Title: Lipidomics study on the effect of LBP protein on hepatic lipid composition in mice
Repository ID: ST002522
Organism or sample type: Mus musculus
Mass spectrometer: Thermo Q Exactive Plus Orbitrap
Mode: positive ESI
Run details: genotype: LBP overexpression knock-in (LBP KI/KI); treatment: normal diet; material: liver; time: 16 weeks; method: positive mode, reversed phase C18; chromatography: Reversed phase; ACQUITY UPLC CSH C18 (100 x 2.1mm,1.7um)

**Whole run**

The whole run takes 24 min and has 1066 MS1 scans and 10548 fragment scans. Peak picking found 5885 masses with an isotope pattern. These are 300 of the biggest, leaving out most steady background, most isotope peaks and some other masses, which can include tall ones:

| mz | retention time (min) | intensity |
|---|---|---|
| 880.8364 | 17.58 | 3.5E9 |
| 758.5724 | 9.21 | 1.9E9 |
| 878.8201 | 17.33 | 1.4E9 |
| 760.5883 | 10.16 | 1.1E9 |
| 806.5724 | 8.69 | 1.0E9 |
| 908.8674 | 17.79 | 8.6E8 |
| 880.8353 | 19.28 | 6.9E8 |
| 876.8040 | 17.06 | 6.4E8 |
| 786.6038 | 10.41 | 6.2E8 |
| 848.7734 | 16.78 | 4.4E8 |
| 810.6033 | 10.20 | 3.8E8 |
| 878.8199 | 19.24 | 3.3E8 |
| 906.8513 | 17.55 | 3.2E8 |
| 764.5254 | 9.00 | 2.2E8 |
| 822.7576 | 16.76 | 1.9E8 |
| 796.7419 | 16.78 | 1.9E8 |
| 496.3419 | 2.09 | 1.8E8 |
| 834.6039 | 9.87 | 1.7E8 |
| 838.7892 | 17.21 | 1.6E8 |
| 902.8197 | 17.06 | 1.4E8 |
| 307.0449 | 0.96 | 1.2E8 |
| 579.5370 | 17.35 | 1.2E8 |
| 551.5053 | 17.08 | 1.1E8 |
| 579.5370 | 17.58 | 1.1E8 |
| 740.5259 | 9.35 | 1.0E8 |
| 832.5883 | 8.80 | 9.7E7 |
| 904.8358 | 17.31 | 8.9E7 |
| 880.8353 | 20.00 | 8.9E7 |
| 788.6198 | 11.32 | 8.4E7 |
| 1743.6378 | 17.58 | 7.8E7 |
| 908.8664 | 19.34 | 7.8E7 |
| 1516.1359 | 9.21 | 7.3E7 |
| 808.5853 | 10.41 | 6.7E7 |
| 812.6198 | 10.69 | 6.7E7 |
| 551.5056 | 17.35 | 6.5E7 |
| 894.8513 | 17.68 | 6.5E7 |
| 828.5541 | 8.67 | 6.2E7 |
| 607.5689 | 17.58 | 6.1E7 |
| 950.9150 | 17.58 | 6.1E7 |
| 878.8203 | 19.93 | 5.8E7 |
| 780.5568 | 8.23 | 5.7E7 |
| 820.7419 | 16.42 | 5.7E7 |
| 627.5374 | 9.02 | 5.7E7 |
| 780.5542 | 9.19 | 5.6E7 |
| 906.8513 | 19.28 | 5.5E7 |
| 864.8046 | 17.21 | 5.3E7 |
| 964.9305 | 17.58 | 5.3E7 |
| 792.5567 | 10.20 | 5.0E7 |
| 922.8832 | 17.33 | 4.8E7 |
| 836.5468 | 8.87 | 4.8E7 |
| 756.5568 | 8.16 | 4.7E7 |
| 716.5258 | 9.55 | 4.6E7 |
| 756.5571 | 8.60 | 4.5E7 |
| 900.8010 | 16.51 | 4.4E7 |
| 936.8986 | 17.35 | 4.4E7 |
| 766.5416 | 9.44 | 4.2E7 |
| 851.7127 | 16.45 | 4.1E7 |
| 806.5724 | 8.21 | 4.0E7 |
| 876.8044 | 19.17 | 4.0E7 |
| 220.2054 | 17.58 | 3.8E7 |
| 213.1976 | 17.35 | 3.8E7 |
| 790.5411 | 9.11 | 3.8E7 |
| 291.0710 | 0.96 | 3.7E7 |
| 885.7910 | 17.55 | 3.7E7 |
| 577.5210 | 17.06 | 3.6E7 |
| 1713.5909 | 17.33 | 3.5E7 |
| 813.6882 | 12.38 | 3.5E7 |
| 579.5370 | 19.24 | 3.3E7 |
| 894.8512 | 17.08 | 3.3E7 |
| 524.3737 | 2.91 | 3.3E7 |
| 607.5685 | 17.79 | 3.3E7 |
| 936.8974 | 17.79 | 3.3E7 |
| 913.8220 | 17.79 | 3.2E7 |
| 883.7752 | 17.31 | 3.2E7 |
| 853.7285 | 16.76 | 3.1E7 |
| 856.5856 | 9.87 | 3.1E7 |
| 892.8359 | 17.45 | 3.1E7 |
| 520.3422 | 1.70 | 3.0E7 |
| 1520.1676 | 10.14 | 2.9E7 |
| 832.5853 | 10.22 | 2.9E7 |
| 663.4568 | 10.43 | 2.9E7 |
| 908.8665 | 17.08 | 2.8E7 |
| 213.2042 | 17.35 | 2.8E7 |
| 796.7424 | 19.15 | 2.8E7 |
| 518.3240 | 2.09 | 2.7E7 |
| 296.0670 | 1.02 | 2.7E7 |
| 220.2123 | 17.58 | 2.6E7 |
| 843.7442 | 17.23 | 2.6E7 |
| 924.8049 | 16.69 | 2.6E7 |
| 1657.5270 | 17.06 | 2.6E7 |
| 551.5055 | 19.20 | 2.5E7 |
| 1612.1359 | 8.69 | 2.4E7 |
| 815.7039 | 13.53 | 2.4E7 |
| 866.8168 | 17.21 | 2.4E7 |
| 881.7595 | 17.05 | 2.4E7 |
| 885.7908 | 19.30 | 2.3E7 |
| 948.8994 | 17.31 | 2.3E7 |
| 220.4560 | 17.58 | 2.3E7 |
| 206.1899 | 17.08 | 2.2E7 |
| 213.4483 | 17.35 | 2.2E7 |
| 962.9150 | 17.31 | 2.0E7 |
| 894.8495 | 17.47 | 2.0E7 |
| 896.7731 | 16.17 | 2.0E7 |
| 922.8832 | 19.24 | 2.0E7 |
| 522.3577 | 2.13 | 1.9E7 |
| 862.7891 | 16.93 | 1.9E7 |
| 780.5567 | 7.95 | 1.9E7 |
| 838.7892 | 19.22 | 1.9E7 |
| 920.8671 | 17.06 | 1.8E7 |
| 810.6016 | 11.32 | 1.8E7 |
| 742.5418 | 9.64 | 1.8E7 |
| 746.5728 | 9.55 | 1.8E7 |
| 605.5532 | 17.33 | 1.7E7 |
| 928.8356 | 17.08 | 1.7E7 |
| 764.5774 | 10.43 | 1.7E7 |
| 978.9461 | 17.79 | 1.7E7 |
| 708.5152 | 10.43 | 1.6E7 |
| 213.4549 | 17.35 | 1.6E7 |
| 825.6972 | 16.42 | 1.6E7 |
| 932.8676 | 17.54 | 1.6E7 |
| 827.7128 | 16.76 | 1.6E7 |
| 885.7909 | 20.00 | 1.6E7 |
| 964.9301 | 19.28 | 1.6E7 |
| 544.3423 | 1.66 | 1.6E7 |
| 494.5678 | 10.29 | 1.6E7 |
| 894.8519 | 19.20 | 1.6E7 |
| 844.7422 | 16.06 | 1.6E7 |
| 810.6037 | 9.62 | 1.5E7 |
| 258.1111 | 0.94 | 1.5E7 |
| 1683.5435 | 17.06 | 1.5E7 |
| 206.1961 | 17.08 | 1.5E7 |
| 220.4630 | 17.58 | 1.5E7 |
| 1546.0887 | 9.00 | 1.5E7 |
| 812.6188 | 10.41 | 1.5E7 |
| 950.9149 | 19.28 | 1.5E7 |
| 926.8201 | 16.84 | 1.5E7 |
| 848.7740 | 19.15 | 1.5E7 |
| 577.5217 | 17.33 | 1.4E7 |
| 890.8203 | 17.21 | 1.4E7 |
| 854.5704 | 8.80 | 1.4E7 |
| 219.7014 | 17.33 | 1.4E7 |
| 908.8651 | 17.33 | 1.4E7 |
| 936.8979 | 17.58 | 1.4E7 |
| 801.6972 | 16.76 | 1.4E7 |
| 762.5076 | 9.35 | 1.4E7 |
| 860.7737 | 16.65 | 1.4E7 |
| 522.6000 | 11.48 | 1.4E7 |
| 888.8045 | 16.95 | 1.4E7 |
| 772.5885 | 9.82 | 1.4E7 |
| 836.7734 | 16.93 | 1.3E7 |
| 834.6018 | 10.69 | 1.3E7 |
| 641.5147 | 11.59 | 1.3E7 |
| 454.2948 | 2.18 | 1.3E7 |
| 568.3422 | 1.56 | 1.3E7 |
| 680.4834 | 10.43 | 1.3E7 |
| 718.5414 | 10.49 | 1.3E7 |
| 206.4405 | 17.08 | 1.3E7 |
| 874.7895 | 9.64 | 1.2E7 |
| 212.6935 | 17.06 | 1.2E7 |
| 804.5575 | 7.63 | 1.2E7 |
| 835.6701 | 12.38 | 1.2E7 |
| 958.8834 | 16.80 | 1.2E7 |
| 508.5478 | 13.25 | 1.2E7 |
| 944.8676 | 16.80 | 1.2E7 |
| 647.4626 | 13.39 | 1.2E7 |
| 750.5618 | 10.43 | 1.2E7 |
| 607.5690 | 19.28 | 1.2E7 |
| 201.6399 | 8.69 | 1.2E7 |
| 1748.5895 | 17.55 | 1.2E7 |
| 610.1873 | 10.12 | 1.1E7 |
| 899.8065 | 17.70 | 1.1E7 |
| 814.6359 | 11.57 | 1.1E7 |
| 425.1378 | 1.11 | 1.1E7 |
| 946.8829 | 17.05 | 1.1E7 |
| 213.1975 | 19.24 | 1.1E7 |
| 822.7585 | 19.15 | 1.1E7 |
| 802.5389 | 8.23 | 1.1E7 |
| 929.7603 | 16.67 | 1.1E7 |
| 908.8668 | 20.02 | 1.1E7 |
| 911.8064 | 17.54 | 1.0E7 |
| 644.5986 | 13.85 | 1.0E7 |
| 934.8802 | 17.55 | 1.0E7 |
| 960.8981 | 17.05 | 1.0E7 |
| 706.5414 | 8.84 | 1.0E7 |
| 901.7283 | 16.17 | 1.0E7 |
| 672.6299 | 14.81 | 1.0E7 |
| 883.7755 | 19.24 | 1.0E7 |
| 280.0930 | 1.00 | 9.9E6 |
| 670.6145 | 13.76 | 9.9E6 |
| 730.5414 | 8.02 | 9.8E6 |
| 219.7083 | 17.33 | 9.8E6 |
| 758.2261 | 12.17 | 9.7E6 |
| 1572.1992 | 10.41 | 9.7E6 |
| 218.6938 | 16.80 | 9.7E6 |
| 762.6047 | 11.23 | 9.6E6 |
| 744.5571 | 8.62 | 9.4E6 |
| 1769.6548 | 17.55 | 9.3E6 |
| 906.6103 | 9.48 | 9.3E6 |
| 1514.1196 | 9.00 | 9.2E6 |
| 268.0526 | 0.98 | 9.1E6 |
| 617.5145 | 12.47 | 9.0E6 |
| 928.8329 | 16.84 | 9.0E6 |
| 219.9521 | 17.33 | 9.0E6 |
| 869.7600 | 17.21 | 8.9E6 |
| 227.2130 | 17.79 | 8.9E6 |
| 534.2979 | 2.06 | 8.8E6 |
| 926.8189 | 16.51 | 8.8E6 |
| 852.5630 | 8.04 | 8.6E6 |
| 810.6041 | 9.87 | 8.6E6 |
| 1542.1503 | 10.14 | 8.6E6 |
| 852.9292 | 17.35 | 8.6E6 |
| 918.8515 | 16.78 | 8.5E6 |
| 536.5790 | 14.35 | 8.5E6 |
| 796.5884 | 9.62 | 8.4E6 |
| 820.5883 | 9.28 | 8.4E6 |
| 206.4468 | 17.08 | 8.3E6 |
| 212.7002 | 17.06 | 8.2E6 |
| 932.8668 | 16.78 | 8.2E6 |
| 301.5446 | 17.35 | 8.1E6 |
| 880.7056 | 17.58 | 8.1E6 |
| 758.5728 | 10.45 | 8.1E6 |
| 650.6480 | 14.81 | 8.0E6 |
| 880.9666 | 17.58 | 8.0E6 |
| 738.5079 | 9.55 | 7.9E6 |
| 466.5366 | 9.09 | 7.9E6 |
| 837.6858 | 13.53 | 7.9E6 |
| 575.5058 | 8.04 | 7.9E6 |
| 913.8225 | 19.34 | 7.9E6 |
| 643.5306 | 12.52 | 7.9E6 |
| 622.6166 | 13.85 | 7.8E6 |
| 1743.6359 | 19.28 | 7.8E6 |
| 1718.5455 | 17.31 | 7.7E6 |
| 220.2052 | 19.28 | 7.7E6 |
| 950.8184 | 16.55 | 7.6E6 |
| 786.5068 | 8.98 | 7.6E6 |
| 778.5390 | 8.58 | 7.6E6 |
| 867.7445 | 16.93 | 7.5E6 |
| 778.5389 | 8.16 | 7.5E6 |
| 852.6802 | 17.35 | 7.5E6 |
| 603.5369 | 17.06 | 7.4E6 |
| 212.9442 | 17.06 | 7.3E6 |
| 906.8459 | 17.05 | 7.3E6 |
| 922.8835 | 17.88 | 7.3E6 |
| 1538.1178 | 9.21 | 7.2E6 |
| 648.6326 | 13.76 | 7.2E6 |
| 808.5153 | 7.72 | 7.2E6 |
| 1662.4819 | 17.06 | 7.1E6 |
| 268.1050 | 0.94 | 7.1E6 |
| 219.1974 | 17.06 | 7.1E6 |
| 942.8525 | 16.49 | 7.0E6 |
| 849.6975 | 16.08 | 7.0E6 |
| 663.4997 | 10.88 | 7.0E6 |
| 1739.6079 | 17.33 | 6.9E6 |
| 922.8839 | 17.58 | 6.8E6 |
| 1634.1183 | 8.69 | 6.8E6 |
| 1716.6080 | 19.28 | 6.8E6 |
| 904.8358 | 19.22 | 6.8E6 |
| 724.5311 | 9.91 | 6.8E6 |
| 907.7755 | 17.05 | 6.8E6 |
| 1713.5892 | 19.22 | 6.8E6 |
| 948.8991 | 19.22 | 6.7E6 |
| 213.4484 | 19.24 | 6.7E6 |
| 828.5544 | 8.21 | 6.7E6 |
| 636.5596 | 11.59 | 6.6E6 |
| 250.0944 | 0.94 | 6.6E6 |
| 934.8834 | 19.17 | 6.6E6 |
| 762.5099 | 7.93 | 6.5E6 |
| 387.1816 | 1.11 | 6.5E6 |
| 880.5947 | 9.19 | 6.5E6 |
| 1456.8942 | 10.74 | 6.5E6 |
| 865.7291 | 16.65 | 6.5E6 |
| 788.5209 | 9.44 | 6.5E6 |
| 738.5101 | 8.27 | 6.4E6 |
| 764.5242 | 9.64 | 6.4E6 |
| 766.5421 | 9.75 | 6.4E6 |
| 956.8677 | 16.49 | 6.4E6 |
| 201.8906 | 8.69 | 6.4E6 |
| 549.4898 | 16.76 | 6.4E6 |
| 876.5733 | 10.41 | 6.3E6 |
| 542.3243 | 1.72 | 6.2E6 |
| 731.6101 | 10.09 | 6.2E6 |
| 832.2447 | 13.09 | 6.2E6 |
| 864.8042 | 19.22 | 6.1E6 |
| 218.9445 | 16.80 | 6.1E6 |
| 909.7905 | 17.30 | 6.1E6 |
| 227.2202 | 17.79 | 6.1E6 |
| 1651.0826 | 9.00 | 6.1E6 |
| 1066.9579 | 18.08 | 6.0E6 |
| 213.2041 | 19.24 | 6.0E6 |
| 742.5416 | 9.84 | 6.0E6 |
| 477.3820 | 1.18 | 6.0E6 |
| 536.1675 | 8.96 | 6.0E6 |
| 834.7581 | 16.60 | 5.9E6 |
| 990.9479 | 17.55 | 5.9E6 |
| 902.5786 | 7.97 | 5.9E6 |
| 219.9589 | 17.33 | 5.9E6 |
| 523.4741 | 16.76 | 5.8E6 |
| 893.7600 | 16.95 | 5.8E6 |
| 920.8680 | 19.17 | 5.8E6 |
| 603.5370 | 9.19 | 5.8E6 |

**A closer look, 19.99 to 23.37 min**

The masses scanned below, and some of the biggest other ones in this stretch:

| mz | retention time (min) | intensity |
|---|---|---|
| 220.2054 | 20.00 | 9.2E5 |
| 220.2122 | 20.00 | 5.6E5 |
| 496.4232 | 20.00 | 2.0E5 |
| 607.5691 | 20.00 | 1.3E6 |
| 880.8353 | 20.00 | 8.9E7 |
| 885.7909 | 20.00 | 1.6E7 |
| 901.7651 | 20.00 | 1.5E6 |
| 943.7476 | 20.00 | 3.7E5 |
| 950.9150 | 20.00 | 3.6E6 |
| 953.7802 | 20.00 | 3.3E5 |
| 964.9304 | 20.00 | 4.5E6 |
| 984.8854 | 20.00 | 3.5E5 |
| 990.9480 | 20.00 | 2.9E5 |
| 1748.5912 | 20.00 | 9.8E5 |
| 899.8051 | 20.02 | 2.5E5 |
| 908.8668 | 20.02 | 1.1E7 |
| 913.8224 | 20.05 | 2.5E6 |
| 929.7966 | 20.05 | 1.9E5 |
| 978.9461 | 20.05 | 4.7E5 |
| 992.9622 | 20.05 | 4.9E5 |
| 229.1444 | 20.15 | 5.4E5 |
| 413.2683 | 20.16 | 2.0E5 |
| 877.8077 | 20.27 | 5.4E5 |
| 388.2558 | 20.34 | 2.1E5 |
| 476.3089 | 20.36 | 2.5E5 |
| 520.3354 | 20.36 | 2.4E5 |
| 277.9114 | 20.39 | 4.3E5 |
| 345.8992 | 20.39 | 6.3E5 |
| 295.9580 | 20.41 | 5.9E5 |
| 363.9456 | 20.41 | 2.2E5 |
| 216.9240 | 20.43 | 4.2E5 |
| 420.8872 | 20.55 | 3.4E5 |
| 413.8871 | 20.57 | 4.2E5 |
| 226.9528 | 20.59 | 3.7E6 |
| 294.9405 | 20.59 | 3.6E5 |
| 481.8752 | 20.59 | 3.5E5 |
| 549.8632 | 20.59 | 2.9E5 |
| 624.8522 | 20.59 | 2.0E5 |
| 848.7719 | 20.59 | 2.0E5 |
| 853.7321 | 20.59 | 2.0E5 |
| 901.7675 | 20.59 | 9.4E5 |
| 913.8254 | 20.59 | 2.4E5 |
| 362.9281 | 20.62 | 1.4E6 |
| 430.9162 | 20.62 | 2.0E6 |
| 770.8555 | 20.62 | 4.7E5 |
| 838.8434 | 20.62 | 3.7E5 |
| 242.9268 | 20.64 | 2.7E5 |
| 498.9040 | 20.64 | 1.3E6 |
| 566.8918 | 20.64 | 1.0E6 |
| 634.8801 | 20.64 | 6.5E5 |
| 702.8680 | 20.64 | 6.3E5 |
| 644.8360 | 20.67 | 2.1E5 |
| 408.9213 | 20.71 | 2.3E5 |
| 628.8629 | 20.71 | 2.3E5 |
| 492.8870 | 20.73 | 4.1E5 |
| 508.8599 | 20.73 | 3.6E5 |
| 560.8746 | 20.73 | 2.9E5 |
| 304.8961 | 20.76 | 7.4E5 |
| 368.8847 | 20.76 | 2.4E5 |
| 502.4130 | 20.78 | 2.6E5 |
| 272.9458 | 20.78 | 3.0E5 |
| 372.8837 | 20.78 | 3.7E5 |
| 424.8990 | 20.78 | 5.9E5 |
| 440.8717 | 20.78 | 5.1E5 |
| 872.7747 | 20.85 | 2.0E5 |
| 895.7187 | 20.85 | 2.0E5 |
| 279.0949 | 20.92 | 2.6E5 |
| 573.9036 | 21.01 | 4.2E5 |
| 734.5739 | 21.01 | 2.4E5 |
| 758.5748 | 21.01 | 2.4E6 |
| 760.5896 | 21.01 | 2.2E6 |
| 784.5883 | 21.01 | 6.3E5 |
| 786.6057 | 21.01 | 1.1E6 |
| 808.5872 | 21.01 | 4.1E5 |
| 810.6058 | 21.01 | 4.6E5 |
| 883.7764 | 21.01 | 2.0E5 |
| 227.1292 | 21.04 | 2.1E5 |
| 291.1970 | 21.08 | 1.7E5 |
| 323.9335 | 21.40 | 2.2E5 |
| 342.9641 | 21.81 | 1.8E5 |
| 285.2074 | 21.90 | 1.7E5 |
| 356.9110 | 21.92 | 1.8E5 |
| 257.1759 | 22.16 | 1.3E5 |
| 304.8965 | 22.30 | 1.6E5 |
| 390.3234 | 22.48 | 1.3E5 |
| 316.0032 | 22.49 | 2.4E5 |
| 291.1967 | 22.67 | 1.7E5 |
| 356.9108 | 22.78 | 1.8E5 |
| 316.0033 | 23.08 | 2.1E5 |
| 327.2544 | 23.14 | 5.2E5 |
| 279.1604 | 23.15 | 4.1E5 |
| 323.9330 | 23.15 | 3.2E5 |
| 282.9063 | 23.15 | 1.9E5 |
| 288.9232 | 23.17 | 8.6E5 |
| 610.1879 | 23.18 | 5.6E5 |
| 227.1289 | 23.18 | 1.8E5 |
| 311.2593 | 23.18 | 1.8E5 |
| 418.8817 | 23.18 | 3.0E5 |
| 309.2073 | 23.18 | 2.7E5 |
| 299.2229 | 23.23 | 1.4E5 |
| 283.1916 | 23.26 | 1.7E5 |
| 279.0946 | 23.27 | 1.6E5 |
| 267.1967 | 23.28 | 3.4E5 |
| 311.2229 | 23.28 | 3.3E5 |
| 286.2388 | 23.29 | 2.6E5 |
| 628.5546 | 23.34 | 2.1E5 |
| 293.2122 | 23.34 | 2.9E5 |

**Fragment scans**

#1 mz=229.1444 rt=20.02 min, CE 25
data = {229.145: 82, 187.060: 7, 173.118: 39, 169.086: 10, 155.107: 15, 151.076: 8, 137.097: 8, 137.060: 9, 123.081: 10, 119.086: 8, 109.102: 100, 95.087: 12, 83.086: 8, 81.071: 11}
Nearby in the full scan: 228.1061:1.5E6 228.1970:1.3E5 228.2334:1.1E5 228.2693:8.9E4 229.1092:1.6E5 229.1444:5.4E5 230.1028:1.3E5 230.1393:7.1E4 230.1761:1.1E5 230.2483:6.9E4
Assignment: Ion C12H21O4+, likely [M+H]+ of C12H20O4; structure open.
Peak assignments: 229.145 C12H21O4+ (precursor); 173.118 C9H17O3+ (C3H4O lost); 169.086 C9H13O3+ (C3H8O lost); 155.107 C9H15O2+ (C3H6O2 lost); 151.076 C9H11O2+; 137.097 C9H13O+ (C3H8O3 lost); 123.081 C8H11O+; 119.086 C9H11+; 109.102 C8H13+; 95.087 C7H11+; 83.086 C6H11+; 81.071 C6H9+

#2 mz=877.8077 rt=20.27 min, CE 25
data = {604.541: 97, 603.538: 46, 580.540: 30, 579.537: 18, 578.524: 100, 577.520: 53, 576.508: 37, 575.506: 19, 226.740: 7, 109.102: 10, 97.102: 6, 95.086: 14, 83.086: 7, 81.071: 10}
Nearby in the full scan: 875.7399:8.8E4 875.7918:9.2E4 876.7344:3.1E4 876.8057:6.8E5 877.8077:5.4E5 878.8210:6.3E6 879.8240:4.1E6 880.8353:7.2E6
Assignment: The ion is C55H106NO6+. The selected precursor is its M+1 isotope peak.

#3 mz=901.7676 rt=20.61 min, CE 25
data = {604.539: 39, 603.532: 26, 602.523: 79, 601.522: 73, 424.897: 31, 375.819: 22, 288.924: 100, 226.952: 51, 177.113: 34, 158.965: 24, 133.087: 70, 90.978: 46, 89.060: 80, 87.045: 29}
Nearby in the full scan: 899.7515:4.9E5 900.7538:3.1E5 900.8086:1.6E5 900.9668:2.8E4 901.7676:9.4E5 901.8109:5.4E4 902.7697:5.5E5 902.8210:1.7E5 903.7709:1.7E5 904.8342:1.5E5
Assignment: The ion is C55H106KO6+. This ion alone may not settle the call.

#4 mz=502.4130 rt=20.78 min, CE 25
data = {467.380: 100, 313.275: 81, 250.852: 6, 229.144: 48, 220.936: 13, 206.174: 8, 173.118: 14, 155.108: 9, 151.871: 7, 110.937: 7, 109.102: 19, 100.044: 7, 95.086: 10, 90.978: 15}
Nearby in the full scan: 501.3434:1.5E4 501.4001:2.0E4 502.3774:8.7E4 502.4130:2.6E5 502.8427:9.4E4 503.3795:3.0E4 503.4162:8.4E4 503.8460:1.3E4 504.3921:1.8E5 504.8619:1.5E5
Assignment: Ion formula probably C28H56NO6+. This spectrum alone may not be enough to confirm it.

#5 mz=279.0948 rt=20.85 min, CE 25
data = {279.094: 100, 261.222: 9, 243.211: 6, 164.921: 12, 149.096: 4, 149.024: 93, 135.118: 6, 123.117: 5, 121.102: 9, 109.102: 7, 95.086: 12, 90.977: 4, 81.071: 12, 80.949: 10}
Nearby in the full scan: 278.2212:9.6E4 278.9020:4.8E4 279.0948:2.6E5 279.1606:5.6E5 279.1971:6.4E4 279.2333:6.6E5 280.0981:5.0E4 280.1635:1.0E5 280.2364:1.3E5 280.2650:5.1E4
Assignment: Ion formula probably C18H16OP+. This scan alone may not settle the call. The spectrum may be mixed.

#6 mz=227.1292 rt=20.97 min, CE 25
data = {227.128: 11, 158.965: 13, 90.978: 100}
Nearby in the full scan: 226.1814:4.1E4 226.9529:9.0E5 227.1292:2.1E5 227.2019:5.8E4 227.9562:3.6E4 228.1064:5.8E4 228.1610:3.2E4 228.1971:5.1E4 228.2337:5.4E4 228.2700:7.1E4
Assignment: Ion formula probably C12H19O4+. May be an in-source fragment. Much of the strong signal is not assigned to this ion. The spectrum may be mixed.

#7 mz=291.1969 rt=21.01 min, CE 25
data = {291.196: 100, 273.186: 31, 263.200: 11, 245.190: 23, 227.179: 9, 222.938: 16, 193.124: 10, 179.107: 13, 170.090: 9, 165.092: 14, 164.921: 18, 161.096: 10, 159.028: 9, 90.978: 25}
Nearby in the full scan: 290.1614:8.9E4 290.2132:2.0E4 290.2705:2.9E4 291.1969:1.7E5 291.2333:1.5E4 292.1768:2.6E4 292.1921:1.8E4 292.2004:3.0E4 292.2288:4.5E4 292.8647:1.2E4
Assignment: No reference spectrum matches. No confident formula.

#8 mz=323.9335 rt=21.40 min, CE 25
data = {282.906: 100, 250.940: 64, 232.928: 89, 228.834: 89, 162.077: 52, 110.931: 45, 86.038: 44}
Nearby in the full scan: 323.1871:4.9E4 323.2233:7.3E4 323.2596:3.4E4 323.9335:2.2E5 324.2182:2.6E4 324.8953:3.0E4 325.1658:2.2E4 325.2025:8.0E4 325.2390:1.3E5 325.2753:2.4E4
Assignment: Likely inorganic or metal-containing ion.

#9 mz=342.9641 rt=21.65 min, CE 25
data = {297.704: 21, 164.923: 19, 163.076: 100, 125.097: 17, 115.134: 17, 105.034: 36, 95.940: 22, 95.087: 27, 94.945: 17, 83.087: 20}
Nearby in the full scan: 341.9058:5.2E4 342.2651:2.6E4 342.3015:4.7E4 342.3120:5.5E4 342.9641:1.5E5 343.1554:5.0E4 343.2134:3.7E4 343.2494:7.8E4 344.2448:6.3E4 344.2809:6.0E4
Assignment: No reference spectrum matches. No confident formula. By mass alone: 125.097 C8H13O+, 95.087 C7H11+, 83.087 C6H11+. The spectrum may be mixed.

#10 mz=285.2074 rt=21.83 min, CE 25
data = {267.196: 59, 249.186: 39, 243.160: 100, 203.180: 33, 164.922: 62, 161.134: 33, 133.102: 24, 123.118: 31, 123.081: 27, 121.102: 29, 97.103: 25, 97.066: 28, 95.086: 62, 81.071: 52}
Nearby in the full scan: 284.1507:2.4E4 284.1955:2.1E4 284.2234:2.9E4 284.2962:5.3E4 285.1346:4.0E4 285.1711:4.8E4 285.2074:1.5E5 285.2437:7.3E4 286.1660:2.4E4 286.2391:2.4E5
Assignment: The ion is C16H29O4+. The spectrum may be mixed.
Peak assignments: 133.102 C10H13+; 123.118 C9H15+; 123.081 C8H11O+; 121.102 C9H13+; 97.103 C7H13+; 97.066 C6H9O+; 95.086 C7H11+; 81.071 C6H9+

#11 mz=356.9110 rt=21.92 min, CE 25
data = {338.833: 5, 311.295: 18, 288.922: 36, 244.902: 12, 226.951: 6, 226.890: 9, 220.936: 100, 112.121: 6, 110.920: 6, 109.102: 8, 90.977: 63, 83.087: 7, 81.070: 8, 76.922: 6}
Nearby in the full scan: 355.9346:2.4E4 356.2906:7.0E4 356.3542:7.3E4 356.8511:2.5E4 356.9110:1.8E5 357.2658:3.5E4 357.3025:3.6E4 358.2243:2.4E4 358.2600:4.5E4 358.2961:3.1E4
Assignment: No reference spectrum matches. No confident formula. By mass alone: 109.102 C8H13+, 83.087 C6H11+, 81.070 C6H9+.

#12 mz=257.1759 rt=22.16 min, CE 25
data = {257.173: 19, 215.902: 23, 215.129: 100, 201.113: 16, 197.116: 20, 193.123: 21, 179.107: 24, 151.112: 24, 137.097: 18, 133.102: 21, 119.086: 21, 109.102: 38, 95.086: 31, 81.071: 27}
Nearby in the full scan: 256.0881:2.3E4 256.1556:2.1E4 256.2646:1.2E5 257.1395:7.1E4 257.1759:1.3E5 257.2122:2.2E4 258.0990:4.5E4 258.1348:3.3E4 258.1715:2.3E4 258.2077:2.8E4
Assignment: Ion C14H25O4+, likely [M+H]+ of C14H24O4; structure open. The spectrum may be mixed.
Peak assignments: 215.129 C11H19O4+ (C3H6 lost); 201.113 C10H17O4+ (C4H8 lost); 193.123 C12H17O2+; 179.107 C11H15O2+; 151.112 C10H15O+; 137.097 C9H13O+; 133.102 C10H13+; 119.086 C9H11+; 109.102 C8H13+; 95.086 C7H11+; 81.071 C6H9+

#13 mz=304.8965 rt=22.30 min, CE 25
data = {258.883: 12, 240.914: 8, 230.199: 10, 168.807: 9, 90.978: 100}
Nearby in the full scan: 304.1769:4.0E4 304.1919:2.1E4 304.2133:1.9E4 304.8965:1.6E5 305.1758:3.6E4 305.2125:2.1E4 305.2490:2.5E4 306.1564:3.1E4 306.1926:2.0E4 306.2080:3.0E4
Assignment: Likely inorganic or metal-containing ion.

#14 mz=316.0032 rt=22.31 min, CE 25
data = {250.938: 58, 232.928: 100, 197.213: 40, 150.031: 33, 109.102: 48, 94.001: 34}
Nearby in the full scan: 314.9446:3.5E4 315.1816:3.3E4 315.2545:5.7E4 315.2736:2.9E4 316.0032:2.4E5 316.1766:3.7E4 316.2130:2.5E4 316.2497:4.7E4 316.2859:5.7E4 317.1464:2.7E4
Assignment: Likely inorganic or metal-containing ion. This scan alone may not settle the call.

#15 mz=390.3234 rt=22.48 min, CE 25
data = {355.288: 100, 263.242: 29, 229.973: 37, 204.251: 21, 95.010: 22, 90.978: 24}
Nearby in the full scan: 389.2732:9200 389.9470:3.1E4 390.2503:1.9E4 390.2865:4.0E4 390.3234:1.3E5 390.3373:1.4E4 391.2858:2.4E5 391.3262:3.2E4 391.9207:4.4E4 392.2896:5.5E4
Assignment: Ion formula probably C21H44NO5+. Much of the strong signal is not assigned to this ion.

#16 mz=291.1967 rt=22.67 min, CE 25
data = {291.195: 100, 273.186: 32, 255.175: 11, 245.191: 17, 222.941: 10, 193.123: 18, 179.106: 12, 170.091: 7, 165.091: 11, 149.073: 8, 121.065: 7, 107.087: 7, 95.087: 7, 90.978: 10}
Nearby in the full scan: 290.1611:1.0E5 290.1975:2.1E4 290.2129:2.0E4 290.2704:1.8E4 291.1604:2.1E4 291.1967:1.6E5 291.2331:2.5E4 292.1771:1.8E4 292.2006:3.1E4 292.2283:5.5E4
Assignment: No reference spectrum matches. No confident formula. Precursor loses CH2O2 to 245.191. By mass alone: 121.065 C8H9O+, 95.087 C7H11+.

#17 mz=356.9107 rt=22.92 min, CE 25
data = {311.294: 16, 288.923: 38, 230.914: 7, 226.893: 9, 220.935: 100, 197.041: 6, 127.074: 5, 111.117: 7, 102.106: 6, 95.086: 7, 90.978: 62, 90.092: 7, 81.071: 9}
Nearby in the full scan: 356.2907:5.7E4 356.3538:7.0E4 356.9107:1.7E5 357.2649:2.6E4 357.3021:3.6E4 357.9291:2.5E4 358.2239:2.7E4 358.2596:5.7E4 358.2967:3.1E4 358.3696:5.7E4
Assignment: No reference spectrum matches. No confident formula. By mass alone: 111.117 C8H15+, 95.086 C7H11+, 90.092 C4H12NO+, 81.071 C6H9+.

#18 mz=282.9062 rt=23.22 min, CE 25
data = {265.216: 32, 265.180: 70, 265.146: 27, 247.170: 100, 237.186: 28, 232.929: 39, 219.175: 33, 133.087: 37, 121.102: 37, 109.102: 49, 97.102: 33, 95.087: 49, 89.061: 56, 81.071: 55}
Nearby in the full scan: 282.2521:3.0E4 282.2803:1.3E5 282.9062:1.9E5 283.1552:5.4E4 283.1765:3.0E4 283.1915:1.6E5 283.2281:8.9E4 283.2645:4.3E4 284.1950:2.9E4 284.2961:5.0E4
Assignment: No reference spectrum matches. No confident formula. By mass alone: 81.071 C6H9+. The spectrum may be mixed.

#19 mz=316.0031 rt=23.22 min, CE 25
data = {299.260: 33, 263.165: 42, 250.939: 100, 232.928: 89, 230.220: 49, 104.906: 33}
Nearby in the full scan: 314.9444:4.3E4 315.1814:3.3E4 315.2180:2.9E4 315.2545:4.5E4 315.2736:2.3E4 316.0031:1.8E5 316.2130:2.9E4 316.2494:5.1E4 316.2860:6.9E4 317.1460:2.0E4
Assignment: Likely inorganic or metal-containing ion. This scan alone may not settle the call.

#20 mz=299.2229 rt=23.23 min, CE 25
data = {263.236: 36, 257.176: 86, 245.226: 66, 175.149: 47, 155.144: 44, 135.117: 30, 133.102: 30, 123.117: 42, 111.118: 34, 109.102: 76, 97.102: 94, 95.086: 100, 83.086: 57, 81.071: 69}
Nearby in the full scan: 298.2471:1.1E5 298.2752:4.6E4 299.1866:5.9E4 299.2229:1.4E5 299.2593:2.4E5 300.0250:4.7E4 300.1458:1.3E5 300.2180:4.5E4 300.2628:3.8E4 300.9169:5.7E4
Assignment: Ion formula probably C17H31O4+. This spectrum alone may not be enough to confirm it. The spectrum may be mixed.
Peak assignments: 155.144 C10H19O+; 135.117 C10H15+; 133.102 C10H13+; 123.117 C9H15+; 111.118 C8H15+; 109.102 C8H13+; 97.102 C7H13+; 95.086 C7H11+; 83.086 C6H11+; 81.071 C6H9+

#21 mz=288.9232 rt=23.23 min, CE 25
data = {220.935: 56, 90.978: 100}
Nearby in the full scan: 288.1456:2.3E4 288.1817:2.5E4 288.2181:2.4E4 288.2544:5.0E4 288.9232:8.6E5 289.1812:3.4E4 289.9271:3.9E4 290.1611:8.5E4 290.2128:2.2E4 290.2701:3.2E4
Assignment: Likely inorganic or metal-containing ion.

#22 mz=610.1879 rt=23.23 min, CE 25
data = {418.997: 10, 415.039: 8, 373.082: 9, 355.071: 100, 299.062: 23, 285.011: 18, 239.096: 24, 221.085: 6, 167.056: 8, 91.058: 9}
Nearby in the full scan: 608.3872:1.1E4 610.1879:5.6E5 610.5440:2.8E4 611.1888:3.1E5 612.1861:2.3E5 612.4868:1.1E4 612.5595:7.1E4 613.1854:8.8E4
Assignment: Likely siloxane background ion.

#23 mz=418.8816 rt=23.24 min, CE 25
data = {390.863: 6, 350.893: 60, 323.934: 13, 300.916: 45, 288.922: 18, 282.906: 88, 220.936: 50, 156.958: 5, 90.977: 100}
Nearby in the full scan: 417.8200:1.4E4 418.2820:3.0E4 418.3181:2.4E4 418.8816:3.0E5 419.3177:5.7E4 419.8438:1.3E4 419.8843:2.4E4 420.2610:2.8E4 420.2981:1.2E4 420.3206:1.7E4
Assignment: Likely inorganic or metal-containing ion.

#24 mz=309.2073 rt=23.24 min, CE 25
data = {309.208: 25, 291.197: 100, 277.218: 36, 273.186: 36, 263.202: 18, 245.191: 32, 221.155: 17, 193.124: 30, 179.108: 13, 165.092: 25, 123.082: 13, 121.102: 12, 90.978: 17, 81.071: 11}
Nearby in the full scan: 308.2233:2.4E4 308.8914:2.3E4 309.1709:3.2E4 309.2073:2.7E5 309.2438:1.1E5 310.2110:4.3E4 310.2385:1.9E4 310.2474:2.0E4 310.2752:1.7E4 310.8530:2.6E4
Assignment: The ion is C18H29O4+.

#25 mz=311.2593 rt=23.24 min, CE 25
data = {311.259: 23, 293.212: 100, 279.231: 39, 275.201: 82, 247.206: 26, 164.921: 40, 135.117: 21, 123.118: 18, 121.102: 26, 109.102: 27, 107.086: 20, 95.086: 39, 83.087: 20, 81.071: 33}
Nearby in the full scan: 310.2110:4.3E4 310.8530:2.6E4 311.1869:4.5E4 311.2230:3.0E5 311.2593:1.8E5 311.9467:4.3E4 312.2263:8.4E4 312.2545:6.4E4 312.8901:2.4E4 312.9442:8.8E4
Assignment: Ion formula probably C19H35O3+. This spectrum alone may not be enough to confirm it. The spectrum may be mixed.
Peak assignments: 311.259 C19H35O3+ (precursor); 135.117 C10H15+; 123.118 C9H15+; 121.102 C9H13+; 109.102 C8H13+; 107.086 C8H11+; 95.086 C7H11+; 83.087 C6H11+; 81.071 C6H9+

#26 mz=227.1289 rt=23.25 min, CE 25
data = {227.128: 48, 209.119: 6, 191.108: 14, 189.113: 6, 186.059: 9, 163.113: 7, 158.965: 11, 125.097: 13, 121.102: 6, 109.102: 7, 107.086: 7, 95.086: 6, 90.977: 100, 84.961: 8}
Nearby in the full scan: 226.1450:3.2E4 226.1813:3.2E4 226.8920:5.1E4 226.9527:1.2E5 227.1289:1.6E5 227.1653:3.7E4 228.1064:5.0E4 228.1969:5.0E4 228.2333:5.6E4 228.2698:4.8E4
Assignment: Ion formula probably C12H19O4+. May be an in-source fragment. Much of the strong signal is not assigned to this ion. The spectrum may be mixed.

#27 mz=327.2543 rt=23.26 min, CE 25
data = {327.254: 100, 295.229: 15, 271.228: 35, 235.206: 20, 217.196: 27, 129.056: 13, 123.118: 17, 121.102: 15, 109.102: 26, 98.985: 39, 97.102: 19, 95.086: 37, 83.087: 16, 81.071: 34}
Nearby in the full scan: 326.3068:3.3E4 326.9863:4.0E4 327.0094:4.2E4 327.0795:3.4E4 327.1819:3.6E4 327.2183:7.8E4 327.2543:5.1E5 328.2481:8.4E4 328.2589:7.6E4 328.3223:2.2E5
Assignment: The ion is C19H35O4+. This scan alone may not settle the call.
Peak assignments: 327.254 C19H35O4+ (precursor); 295.229 C18H31O3+ (CH4O lost); 217.196 C16H25+; 129.056 C6H9O3+; 123.118 C9H15+; 121.102 C9H13+; 109.102 C8H13+; 97.102 C7H13+; 95.086 C7H11+; 83.087 C6H11+; 81.071 C6H9+

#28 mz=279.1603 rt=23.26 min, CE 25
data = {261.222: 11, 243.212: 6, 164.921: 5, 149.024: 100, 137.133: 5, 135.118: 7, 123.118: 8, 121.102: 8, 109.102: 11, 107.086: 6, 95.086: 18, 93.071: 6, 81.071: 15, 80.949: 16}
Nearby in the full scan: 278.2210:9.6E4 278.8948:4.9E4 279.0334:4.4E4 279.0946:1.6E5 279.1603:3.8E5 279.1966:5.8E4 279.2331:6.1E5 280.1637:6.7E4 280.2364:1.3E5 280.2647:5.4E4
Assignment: Ion C16H23O4+, likely [M+H]+ of C16H22O4; structure open. The spectrum may be mixed.
Peak assignments: 149.024 C8H5O3+; 137.133 C10H17+; 135.118 C10H15+; 123.118 C9H15+; 121.102 C9H13+; 109.102 C8H13+; 107.086 C8H11+; 95.086 C7H11+; 93.071 C7H9+; 81.071 C6H9+

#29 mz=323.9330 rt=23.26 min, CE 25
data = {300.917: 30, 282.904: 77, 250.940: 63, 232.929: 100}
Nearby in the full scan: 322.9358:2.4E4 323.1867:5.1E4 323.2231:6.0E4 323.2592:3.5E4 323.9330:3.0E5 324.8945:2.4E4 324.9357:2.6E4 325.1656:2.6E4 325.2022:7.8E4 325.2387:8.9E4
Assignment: Likely inorganic or metal-containing ion.

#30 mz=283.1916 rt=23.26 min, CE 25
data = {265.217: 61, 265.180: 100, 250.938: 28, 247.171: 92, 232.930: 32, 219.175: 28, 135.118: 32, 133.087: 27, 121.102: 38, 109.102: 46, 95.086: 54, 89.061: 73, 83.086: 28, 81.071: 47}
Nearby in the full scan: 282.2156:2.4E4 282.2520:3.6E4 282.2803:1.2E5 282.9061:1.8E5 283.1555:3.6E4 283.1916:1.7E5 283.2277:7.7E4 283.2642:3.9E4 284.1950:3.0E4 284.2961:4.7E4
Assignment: The ion is C16H27O4+. The spectrum may be mixed.
Peak assignments: 247.171 C16H23O2+ (2 H2O lost); 219.175 C15H23O+ (CH2O2 + H2O lost); 135.118 C10H15+; 121.102 C9H13+; 109.102 C8H13+; 95.086 C7H11+; 83.086 C6H11+; 81.071 C6H9+

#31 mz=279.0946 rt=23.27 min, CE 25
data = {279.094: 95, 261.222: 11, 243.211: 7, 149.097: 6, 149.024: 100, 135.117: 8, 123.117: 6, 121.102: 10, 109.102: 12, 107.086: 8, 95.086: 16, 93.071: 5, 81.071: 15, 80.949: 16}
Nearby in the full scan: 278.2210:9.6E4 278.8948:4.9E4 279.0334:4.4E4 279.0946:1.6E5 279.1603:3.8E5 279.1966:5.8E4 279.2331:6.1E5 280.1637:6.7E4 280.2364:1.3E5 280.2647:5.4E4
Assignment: Ion formula probably C18H16OP+. This spectrum alone may not be enough to confirm it. The spectrum may be mixed.

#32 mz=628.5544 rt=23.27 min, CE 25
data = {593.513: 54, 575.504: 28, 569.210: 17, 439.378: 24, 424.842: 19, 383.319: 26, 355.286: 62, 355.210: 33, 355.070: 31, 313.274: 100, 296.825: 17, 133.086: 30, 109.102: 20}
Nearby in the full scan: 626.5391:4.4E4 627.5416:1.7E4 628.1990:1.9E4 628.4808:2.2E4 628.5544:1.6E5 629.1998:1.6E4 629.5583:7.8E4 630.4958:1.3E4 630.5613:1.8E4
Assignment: The ion is C37H74NO6+. This scan alone may not settle the call.

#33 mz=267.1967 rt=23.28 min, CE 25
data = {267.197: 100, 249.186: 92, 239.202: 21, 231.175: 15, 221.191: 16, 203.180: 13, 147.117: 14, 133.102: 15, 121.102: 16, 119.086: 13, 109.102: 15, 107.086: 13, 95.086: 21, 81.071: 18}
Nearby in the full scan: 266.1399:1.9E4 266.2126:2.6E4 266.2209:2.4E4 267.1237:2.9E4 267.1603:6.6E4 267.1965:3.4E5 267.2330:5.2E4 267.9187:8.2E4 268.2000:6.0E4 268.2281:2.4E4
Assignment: The ion is C16H27O3+.
Peak assignments: 267.197 C16H27O3+ (precursor); 239.202 C15H27O2+ (CO lost); 147.117 C11H15+; 133.102 C10H13+; 121.102 C9H13+; 119.086 C9H11+; 109.102 C8H13+; 107.086 C8H11+; 95.086 C7H11+; 81.071 C6H9+

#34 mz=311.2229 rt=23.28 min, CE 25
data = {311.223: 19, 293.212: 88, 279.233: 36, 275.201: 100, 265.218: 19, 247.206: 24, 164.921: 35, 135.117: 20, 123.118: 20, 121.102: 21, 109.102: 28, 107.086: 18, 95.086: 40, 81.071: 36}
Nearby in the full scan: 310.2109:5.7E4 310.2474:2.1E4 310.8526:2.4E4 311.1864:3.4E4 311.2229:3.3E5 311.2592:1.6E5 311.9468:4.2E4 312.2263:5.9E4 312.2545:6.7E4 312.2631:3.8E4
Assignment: The ion is C18H31O4+.
Peak assignments: 311.223 C18H31O4+ (precursor); 265.218 C17H29O2+ (CH2O2 lost); 135.117 C10H15+; 123.118 C9H15+; 121.102 C9H13+; 109.102 C8H13+; 107.086 C8H11+; 95.086 C7H11+; 81.071 C6H9+

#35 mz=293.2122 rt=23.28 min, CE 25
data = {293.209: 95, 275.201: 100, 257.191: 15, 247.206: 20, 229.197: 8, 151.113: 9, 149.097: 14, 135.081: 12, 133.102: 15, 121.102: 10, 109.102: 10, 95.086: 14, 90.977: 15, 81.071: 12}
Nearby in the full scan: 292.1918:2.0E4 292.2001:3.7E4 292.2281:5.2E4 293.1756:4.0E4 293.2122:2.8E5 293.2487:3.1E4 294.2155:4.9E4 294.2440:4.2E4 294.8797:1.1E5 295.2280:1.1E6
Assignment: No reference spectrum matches. No confident formula. Precursor loses H2O to 275.201, 2 H2O to 257.191. By mass alone: 151.113 C10H15O+, 135.081 C9H11O+, 133.102 C10H13+, 121.102 C9H13+, 109.102 C8H13+, 95.086 C7H11+, 81.071 C6H9+.

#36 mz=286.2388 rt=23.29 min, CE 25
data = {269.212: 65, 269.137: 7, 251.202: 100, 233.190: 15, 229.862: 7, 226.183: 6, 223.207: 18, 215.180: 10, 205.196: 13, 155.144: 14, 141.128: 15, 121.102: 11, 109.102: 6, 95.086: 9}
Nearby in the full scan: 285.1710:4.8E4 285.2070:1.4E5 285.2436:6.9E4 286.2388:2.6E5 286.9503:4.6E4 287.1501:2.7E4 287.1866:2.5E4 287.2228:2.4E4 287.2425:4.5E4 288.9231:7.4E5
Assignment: Ion C16H32NO3+, likely [M+NH4]+ of C16H28O3; structure open.
Peak assignments: 251.202 C16H27O2+ (H2O + NH3 lost); 223.207 C15H27O+ (CH5NO2 lost); 205.196 C15H25+; 155.144 C10H19O+; 141.128 C9H17O+; 121.102 C9H13+; 109.102 C8H13+; 95.086 C7H11+

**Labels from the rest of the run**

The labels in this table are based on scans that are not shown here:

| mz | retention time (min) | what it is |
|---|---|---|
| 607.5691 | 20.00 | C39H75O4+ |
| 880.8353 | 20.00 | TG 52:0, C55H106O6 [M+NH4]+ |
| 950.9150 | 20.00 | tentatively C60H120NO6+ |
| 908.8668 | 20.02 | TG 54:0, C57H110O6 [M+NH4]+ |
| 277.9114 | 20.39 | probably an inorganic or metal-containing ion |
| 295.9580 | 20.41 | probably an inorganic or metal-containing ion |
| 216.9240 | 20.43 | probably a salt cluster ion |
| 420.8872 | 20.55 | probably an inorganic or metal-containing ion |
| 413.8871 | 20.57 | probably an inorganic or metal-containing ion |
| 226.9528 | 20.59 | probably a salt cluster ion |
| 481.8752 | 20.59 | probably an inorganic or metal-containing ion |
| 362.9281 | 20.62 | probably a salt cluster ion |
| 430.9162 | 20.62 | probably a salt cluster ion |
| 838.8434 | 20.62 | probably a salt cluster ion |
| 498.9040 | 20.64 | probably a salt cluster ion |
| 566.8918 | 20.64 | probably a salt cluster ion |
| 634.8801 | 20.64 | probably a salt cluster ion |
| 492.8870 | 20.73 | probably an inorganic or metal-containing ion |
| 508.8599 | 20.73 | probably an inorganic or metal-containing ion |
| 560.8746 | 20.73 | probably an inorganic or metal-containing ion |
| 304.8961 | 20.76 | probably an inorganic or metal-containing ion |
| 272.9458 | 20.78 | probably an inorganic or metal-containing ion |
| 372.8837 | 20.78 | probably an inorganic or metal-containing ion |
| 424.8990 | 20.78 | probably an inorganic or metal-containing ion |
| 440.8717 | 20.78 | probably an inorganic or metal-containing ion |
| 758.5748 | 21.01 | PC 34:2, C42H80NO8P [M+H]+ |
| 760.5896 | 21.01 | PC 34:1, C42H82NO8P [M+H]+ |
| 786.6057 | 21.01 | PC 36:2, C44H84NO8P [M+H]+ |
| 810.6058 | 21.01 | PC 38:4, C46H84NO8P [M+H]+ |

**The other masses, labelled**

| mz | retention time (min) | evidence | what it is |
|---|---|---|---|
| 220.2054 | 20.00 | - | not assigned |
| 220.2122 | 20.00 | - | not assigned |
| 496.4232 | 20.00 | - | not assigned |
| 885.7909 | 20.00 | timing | probably [M+Na]+ of the molecule that gives 880.8353 (TG 52:0) |
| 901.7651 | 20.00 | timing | probably [M+K]+ of the molecule that gives 880.8353 (TG 52:0) |
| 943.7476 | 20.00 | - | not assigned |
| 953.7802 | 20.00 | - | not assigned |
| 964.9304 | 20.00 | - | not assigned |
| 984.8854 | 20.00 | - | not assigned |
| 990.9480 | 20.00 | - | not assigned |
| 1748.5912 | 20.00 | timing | probably [2M+Na]+ of the molecule that gives 880.8353 (TG 52:0) |
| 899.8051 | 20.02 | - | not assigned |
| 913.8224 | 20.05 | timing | probably [M+Na]+ of the molecule that gives 908.8668 (TG 54:0) |
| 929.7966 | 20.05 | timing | probably [M+K]+ of the molecule that gives 908.8668 (TG 54:0) |
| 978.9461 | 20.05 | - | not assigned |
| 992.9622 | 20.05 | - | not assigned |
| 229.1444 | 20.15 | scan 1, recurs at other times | probably C12H20O4 [M+H]+ (perhaps background, or a peak's tail) |
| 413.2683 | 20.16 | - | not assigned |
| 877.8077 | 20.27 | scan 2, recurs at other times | perhaps an isotope peak of C55H106NO6+ (perhaps background, or a peak's tail) |
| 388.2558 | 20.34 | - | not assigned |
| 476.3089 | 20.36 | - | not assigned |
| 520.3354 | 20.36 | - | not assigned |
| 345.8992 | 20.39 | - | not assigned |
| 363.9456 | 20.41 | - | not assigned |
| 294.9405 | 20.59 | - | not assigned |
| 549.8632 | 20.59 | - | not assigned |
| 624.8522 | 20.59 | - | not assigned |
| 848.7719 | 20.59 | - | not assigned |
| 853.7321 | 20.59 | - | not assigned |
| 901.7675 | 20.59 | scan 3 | probably C55H106KO6+ |
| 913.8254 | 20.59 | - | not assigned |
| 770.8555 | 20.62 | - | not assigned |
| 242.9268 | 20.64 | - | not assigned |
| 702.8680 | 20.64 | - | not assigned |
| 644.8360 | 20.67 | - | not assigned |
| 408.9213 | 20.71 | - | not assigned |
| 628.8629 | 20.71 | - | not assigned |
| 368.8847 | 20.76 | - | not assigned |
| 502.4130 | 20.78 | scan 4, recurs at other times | tentatively C28H56NO6+ (perhaps background, or a peak's tail) |
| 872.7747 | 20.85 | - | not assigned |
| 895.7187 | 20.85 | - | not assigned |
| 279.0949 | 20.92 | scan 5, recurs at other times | tentatively C18H16OP+ (the spectrum may be mixed) (perhaps background, or a peak's tail) |
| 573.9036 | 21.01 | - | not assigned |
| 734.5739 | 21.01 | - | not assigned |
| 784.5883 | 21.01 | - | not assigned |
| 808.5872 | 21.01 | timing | probably [M+Na]+ of the molecule that gives 786.6057 (PC 36:2) |
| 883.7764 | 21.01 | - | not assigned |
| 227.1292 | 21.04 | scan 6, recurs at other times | tentatively C12H19O4+ (the spectrum may be mixed) (perhaps background, or a peak's tail) |
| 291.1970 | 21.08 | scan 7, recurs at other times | not assigned (perhaps background, or a peak's tail) |
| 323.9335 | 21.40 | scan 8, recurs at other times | probably an inorganic or metal-containing ion (perhaps background, or a peak's tail) |
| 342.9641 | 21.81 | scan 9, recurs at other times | not assigned (perhaps background, or a peak's tail) |
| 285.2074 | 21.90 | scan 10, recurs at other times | C16H29O4+ (the spectrum may be mixed) (perhaps background, or a peak's tail) |
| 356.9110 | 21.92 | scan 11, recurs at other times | not assigned (perhaps background, or a peak's tail) |
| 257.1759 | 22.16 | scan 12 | probably C14H24O4 [M+H]+ (the spectrum may be mixed) |
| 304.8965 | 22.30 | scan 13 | probably an inorganic or metal-containing ion |
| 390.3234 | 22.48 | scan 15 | tentatively C21H44NO5+ (the spectrum may be mixed) |
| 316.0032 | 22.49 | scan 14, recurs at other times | probably an inorganic or metal-containing ion (perhaps background, or a peak's tail) |
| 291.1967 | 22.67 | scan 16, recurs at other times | not assigned (perhaps background, or a peak's tail) |
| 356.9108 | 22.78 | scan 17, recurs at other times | not assigned (perhaps background, or a peak's tail) |
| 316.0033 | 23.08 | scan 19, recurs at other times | probably an inorganic or metal-containing ion (perhaps background, or a peak's tail) |
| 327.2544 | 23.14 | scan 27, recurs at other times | probably C19H35O4+ (perhaps background, or a peak's tail) |
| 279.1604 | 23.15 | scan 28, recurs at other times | probably C16H22O4 [M+H]+ (the spectrum may be mixed) (perhaps background, or a peak's tail) |
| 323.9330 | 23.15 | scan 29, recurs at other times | probably an inorganic or metal-containing ion (perhaps background, or a peak's tail) |
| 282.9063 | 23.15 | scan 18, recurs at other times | not assigned (perhaps background, or a peak's tail) |
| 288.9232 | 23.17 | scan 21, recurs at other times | probably an inorganic or metal-containing ion (perhaps background, or a peak's tail) |
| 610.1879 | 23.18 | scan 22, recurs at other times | probably a siloxane background ion (perhaps background, or a peak's tail) |
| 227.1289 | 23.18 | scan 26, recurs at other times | tentatively C12H19O4+ (the spectrum may be mixed) (perhaps background, or a peak's tail) |
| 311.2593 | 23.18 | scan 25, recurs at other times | tentatively C19H35O3+ (the spectrum may be mixed) (perhaps background, or a peak's tail) |
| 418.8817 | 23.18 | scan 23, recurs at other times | probably an inorganic or metal-containing ion (perhaps background, or a peak's tail) |
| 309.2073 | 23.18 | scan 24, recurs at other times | probably C18H29O4+ (perhaps background, or a peak's tail) |
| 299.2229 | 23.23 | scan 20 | tentatively C17H31O4+ (the spectrum may be mixed) |
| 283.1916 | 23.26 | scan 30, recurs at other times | C16H27O4+ (the spectrum may be mixed) (perhaps background, or a peak's tail) |
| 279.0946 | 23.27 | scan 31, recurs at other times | tentatively C18H16OP+ (the spectrum may be mixed) (perhaps background, or a peak's tail) |
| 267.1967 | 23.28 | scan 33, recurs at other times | C16H27O3+ (perhaps background, or a peak's tail) |
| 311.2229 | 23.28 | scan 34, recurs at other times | C18H31O4+ (perhaps background, or a peak's tail) |
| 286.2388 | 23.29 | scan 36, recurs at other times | probably C16H28O3 [M+NH4]+ (perhaps background, or a peak's tail) |
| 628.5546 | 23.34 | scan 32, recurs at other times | probably C37H74NO6+ (perhaps background, or a peak's tail) |
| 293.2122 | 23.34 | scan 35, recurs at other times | not assigned (perhaps background, or a peak's tail) |

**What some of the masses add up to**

- At 20.00 min, 4 masses probably come from one molecule, TG 52:0 (C55H106O6): 880.8353 [M+NH4]+, 885.7909 [M+Na]+, 901.7651 [M+K]+ and 1748.5912 [2M+Na]+.
- At 20.02 min, 3 masses probably come from one molecule, TG 54:0 (C57H110O6): 908.8668 [M+NH4]+, 913.8224 [M+Na]+ and 929.7966 [M+K]+.
- At 21.01 min, 2 masses probably come from one molecule, PC 36:2 (C44H84NO8P): 786.6057 [M+H]+ and 808.5872 [M+Na]+.